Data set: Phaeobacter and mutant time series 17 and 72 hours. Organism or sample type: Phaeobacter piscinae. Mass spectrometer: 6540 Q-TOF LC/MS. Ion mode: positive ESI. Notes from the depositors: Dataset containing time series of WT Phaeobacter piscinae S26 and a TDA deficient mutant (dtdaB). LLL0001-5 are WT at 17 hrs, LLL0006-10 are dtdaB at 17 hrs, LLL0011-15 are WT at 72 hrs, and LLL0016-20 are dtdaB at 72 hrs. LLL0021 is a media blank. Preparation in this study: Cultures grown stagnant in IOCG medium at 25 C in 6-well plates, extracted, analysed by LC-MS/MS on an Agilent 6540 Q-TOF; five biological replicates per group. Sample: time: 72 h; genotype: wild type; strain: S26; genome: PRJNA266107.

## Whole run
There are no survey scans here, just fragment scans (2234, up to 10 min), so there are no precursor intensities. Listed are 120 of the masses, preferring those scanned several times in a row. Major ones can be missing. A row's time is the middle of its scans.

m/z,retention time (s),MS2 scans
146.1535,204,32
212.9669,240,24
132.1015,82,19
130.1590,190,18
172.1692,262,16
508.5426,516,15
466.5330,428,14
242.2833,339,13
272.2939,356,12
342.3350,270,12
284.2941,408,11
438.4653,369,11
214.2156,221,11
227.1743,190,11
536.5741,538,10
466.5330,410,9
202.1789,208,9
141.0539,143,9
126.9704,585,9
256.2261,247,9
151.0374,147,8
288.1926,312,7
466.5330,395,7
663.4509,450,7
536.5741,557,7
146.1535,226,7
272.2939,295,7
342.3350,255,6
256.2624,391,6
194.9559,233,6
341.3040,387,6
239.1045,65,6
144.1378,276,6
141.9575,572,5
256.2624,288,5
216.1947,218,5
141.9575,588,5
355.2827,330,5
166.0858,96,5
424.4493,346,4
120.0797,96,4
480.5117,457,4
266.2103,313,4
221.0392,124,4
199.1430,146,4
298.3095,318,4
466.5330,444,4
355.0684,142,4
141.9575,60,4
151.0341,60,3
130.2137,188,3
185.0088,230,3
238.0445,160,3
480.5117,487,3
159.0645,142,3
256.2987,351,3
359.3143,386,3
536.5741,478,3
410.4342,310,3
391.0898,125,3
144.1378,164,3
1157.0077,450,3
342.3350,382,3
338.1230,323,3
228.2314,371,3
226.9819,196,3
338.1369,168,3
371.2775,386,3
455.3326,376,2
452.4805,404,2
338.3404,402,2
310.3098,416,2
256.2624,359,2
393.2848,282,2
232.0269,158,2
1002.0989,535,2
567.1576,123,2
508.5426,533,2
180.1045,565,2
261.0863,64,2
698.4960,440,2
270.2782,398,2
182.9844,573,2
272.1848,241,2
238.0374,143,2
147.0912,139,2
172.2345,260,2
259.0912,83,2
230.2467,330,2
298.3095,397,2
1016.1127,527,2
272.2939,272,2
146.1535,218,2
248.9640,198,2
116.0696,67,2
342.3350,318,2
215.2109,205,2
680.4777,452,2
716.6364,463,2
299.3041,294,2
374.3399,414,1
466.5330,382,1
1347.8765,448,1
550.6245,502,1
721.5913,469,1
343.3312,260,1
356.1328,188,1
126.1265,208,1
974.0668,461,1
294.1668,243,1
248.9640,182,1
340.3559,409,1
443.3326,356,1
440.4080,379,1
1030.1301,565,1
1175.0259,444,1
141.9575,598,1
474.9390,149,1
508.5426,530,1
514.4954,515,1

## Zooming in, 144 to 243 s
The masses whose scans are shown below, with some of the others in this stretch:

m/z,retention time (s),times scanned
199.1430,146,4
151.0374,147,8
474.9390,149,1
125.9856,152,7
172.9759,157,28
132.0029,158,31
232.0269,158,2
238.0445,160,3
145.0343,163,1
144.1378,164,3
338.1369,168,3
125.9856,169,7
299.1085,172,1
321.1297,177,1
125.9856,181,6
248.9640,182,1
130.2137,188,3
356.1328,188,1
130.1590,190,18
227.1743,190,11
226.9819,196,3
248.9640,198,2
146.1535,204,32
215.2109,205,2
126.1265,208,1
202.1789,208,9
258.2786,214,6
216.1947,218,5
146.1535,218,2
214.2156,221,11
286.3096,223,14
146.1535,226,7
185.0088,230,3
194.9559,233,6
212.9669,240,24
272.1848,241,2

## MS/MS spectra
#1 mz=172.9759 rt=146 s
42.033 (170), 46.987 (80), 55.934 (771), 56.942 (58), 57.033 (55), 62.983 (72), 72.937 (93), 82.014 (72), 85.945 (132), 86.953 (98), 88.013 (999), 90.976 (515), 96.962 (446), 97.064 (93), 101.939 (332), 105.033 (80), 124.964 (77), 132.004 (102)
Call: Reads as inorganic or metal-containing ion.

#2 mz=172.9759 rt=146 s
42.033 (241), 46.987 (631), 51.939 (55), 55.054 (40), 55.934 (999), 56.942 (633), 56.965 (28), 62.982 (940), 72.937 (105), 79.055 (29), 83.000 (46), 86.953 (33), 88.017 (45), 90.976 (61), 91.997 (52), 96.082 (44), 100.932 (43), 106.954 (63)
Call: Reads as inorganic or metal-containing ion.

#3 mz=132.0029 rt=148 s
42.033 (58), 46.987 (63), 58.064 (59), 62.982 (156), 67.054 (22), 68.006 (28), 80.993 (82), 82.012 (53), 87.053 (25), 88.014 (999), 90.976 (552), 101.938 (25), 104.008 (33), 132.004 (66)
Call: Reads as inorganic or metal-containing ion. A better scan would help confirm this.

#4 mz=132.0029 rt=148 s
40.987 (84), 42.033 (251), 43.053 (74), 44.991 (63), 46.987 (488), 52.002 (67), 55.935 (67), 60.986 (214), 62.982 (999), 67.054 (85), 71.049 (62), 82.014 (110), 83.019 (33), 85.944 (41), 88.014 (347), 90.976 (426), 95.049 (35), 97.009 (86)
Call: Reads as inorganic or metal-containing ion.

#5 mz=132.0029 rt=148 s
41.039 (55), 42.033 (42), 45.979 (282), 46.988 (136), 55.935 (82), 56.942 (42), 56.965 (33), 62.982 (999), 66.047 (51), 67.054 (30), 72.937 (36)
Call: Reads as inorganic or metal-containing ion.

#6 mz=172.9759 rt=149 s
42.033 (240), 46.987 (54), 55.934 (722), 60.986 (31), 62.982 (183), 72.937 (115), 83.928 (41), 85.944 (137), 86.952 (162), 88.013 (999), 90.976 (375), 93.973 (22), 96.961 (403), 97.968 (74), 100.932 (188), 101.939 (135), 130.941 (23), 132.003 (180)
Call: Reads as inorganic or metal-containing ion.

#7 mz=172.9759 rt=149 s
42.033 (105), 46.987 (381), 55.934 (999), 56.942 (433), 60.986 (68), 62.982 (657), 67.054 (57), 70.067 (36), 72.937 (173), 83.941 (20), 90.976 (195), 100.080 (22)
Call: Reads as inorganic or metal-containing ion.

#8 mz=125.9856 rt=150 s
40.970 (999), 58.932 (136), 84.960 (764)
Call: Reads as inorganic or metal-containing ion. A better scan would help confirm this.

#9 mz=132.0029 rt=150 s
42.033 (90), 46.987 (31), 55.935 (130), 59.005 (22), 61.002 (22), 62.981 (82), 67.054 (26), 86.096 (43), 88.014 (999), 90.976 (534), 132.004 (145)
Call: Reads as inorganic or metal-containing ion. A better scan would help confirm this.

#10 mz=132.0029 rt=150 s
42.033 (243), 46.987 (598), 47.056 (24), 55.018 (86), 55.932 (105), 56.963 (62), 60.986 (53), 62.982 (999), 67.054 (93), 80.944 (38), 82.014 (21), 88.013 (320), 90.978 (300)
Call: Reads as inorganic or metal-containing ion.

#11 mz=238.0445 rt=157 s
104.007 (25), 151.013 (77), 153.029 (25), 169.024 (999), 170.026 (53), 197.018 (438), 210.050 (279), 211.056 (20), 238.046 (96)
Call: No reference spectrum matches. Candidate ion formulas, none certain: C9H8N3O5+, score 0.74. Top candidate: [M+H]+ of C9H7N3O5. Assuming C9H8N3O5+: fragments: 210.050 C8H8N3O4+, 197.018 C7H5N2O5+, 169.024 C6H5N2O4+. Mass differences fit CO to 210.050.

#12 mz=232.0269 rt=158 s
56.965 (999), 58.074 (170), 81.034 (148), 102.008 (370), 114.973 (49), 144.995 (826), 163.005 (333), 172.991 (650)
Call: Reads as calcium adduct ion (CaC10H10NO3+).

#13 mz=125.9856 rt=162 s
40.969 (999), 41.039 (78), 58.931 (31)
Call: Reads as inorganic or metal-containing ion. A better scan would help confirm this.

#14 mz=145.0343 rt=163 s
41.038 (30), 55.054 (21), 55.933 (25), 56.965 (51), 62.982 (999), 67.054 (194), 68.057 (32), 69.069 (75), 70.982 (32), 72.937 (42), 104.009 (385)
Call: Reads as inorganic or metal-containing ion. A better scan would help confirm this.

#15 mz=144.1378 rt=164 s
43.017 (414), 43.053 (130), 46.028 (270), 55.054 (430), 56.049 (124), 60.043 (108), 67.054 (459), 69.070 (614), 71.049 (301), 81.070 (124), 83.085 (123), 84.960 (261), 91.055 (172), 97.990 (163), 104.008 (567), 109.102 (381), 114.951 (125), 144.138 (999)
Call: C8H18NO+; most likely C8H17NO as [M+H]+. No structure assigned.
Candidates for C8H17NO [M+H]+, with the chance of each:
  Pseudoconhydrine, CCCC1CCC(O)CN1 (0.09)
  8-aminooctan-2-one, CC(=O)CCCCCCN (0.05)
  not listed (0.86)
Assigned peaks:
  144.138 precursor
  109.102 C8H13+
  83.085 C6H11+
  81.070 C6H9+
  71.049 C4H7O+
  69.070 C5H9+
  67.054 C5H7+
  60.043 C2H6NO+
  56.049 C3H6N+
  55.054 C4H7+
  46.028 CH4NO+
  43.053 C3H7+
  43.017 C2H3O+

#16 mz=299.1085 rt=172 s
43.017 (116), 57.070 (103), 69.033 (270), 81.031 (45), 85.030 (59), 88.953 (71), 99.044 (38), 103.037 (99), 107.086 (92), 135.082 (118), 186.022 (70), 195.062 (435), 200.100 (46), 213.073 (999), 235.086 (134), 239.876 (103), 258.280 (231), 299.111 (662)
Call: [M+Na]+ of C12H20O7; best candidate, uncertain: 3R-[3R-(3R-Hydroxybutyryloxy)-butyryloxy)buteric acid, CC(O)CC(=O)OC(C)CC(=O)OC(C)CC(=O)O.
Candidates for C12H20O7 [M+Na]+, with the chance of each:
  3R-[3R-(3R-Hydroxybutyryloxy)-butyryloxy)buteric acid, CC(O)CC(=O)OC(C)CC(=O)OC(C)CC(=O)O (0.66)
  not listed (0.34)
Assigned peaks:
  299.111 precursor
  213.073 C8H14NaO5+
  195.062 C8H12NaO4+
  107.086 C8H11+
  81.031 C3H6NaO+
  69.033 C4H5O+
  57.070 C4H9+
  43.017 C2H3O+

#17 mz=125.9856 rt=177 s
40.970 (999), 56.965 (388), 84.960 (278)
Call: Reads as calcium adduct ion (CaC3H4NO2+).

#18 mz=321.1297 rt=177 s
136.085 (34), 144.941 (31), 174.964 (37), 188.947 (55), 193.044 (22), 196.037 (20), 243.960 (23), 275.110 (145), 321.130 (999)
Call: Ion formula probably C15H22NaO6+. A better scan would help confirm this.

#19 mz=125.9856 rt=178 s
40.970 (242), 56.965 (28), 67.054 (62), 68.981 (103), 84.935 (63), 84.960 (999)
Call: Reads as inorganic or metal-containing ion.

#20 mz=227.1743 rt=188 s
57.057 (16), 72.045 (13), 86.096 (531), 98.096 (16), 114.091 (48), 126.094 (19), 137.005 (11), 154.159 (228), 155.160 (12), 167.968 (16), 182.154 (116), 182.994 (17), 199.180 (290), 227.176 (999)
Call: Composition C12H23N2O2+; not identified further. Class: Carboxylic acids and derivatives.
Assigned peaks:
  227.176 precursor
  199.180 C11H23N2O+
  182.154 C11H20NO+
  154.159 C10H20N+
  114.091 C6H12NO+
  86.096 C5H12N+

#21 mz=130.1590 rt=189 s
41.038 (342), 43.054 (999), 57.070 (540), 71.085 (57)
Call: Composition C8H20N+; not identified further. Class: Organonitrogen compounds.
Assigned peaks:
  71.085 C5H11+
  57.070 C4H9+
  43.054 C3H7+
  41.038 C3H5+

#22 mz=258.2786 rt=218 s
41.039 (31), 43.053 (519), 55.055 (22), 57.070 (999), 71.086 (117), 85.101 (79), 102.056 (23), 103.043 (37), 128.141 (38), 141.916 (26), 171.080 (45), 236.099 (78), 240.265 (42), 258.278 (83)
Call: Composition C16H36NO+; not identified further.
Assigned peaks:
  258.278 precursor
  85.101 C6H13+
  71.086 C5H11+
  57.070 C4H9+
  43.053 C3H7+

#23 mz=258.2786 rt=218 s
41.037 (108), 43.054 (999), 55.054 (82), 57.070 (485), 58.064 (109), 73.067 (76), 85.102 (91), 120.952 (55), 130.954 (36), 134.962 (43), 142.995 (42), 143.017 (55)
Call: C16H36NO+; most likely C16H35NO as [M+H]+. No structure assigned.
Assigned peaks:
  85.102 C6H13+
  58.064 C3H8N+
  57.070 C4H9+
  55.054 C4H7+
  43.054 C3H7+

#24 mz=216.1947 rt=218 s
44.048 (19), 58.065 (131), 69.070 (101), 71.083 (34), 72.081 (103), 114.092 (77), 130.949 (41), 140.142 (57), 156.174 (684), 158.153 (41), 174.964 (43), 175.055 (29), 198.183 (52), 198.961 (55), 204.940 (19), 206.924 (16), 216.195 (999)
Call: C12H26NO2+; most likely C12H25NO2 as [M+H]+. No structure assigned.
Candidates for C12H25NO2 [M+H]+, with the chance of each:
  3-(octylamino)butanoic acid, CCCCCCCCNC(C)CC(=O)O (0.15)
  3-(octan-2-ylamino)butanoic acid, CCCCCCC(C)NC(C)CC(=O)O (0.07)
  not listed (0.78)
Assigned peaks:
  216.195 precursor
  158.153 C9H20NO+
  156.174 C10H22N+
  140.142 C9H18N+
  114.092 C6H12NO+
  72.081 C4H10N+
  69.070 C5H9+
  58.065 C3H8N+

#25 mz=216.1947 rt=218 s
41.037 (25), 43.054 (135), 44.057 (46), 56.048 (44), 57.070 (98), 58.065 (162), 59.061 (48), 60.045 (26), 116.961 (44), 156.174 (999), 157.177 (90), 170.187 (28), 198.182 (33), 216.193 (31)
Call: C12H26NO2+; most likely C12H25NO2 as [M+H]+. No structure assigned.
Candidates for C12H25NO2 [M+H]+, with the chance of each:
  methyl (2S)-2-(octylamino)propanoate, CCCCCCCCNC(C)C(=O)OC (0.12)
  3-(octylamino)butanoic acid, CCCCCCCCNC(C)CC(=O)O (0.04)
  not listed (0.84)
Assigned peaks:
  156.174 C10H22N+
  58.065 C3H8N+
  57.070 C4H9+
  56.048 C3H6N+
  43.054 C3H7+

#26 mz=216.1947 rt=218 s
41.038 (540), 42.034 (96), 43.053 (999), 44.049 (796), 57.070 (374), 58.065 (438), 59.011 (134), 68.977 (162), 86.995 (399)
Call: C12H26NO2+; most likely C12H25NO2 as [M+H]+. No structure assigned.
Assigned peaks:
  58.065 C3H8N+
  57.070 C4H9+
  44.049 C2H6N+
  43.053 C3H7+
  42.034 C2H4N+
  41.038 C3H5+

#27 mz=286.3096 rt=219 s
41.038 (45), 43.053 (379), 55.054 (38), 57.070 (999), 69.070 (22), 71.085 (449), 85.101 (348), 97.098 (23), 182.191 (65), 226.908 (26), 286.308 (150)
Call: Composition C18H40NO+; not identified further.
Assigned peaks:
  286.308 precursor
  85.101 C6H13+
  71.085 C5H11+
  57.070 C4H9+
  43.053 C3H7+
  41.038 C3H5+

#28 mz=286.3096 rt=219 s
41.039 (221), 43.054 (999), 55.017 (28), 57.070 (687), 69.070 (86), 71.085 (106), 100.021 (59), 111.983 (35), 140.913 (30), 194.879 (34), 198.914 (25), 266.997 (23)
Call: Composition C18H40NO+; not identified further.
Assigned peaks:
  71.085 C5H11+
  69.070 C5H9+
  57.070 C4H9+
  43.054 C3H7+
  41.039 C3H5+

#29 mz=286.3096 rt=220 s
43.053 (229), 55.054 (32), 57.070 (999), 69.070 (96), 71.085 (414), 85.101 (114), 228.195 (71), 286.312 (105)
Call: Composition C18H40NO+; not identified further.
Assigned peaks:
  286.312 precursor
  85.101 C6H13+
  71.085 C5H11+
  69.070 C5H9+
  57.070 C4H9+
  43.053 C3H7+

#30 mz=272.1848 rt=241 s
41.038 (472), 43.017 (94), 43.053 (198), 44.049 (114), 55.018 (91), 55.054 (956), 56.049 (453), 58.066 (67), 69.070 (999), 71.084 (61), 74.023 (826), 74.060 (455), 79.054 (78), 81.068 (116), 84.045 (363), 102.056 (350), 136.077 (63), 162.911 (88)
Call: C14H26NO4+; most likely C14H25NO4 as [M+H]+. No structure assigned. Class: Carboxylic acids and derivatives.
Candidates for C14H25NO4 [M+H]+, with the chance of each:
  3-hydroxy-C10-homoserine lactone, CCCCCCCC(O)CC(=O)NC1CCOC1=O (0.19)
  not listed (0.81)
Assigned peaks:
  102.056 C4H8NO2+
  84.045 C4H6NO+
  79.054 C6H7+
  74.060 C3H8NO+
  74.023 C2H4NO2+
  69.070 C5H9+
  58.066 C3H8N+
  56.049 C3H6N+
  55.054 C4H7+
  55.018 C3H3O+
  44.049 C2H6N+
  43.053 C3H7+
  43.017 C2H3O+
  41.038 C3H5+

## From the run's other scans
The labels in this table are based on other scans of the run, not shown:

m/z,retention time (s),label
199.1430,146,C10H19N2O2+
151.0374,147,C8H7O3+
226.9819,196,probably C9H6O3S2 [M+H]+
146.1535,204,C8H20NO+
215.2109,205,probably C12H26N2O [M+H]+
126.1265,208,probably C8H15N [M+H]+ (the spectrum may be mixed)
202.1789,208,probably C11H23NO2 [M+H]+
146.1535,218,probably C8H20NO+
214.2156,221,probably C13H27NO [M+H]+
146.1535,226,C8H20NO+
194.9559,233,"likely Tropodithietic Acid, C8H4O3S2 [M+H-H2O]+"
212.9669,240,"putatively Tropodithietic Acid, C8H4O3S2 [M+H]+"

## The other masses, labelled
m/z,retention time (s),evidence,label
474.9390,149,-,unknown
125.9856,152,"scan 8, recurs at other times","probably an inorganic or metal-containing ion (perhaps background, or a peak's tail)"
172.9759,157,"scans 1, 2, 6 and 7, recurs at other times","probably an inorganic or metal-containing ion (perhaps background, or a peak's tail)"
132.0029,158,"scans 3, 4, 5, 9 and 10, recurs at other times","probably an inorganic or metal-containing ion (perhaps background, or a peak's tail)"
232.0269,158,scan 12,probably a calcium adduct ion
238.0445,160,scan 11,unknown
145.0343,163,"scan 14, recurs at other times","probably an inorganic or metal-containing ion (perhaps background, or a peak's tail)"
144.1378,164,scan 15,probably C8H17NO [M+H]+
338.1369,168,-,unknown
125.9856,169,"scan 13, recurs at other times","probably an inorganic or metal-containing ion (perhaps background, or a peak's tail)"
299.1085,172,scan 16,"tentatively 3R-[3R-(3R-Hydroxybutyryloxy)-butyryloxy)buteric acid, C12H20O7 [M+Na]+"
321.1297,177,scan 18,tentatively C15H22NaO6+
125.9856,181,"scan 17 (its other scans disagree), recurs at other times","probably a calcium adduct ion (perhaps background, or a peak's tail)"
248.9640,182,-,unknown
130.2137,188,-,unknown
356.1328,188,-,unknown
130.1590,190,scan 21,C8H20N+
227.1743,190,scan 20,C12H23N2O2+
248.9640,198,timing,probably [M+Na]+ of the molecule that gives 226.9819 (C9H6O3S2)
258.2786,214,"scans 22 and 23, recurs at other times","probably C16H35NO [M+H]+ (perhaps background, or a peak's tail)"
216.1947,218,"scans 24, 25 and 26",probably C12H25NO2 [M+H]+
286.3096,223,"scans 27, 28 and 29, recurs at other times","C18H40NO+ (perhaps background, or a peak's tail)"
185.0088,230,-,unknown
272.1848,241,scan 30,probably C14H25NO4 [M+H]+

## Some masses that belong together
- At 196 s, 2 masses probably come from one molecule, C9H6O3S2: 226.9819 [M+H]+ and 248.9640 [M+Na]+.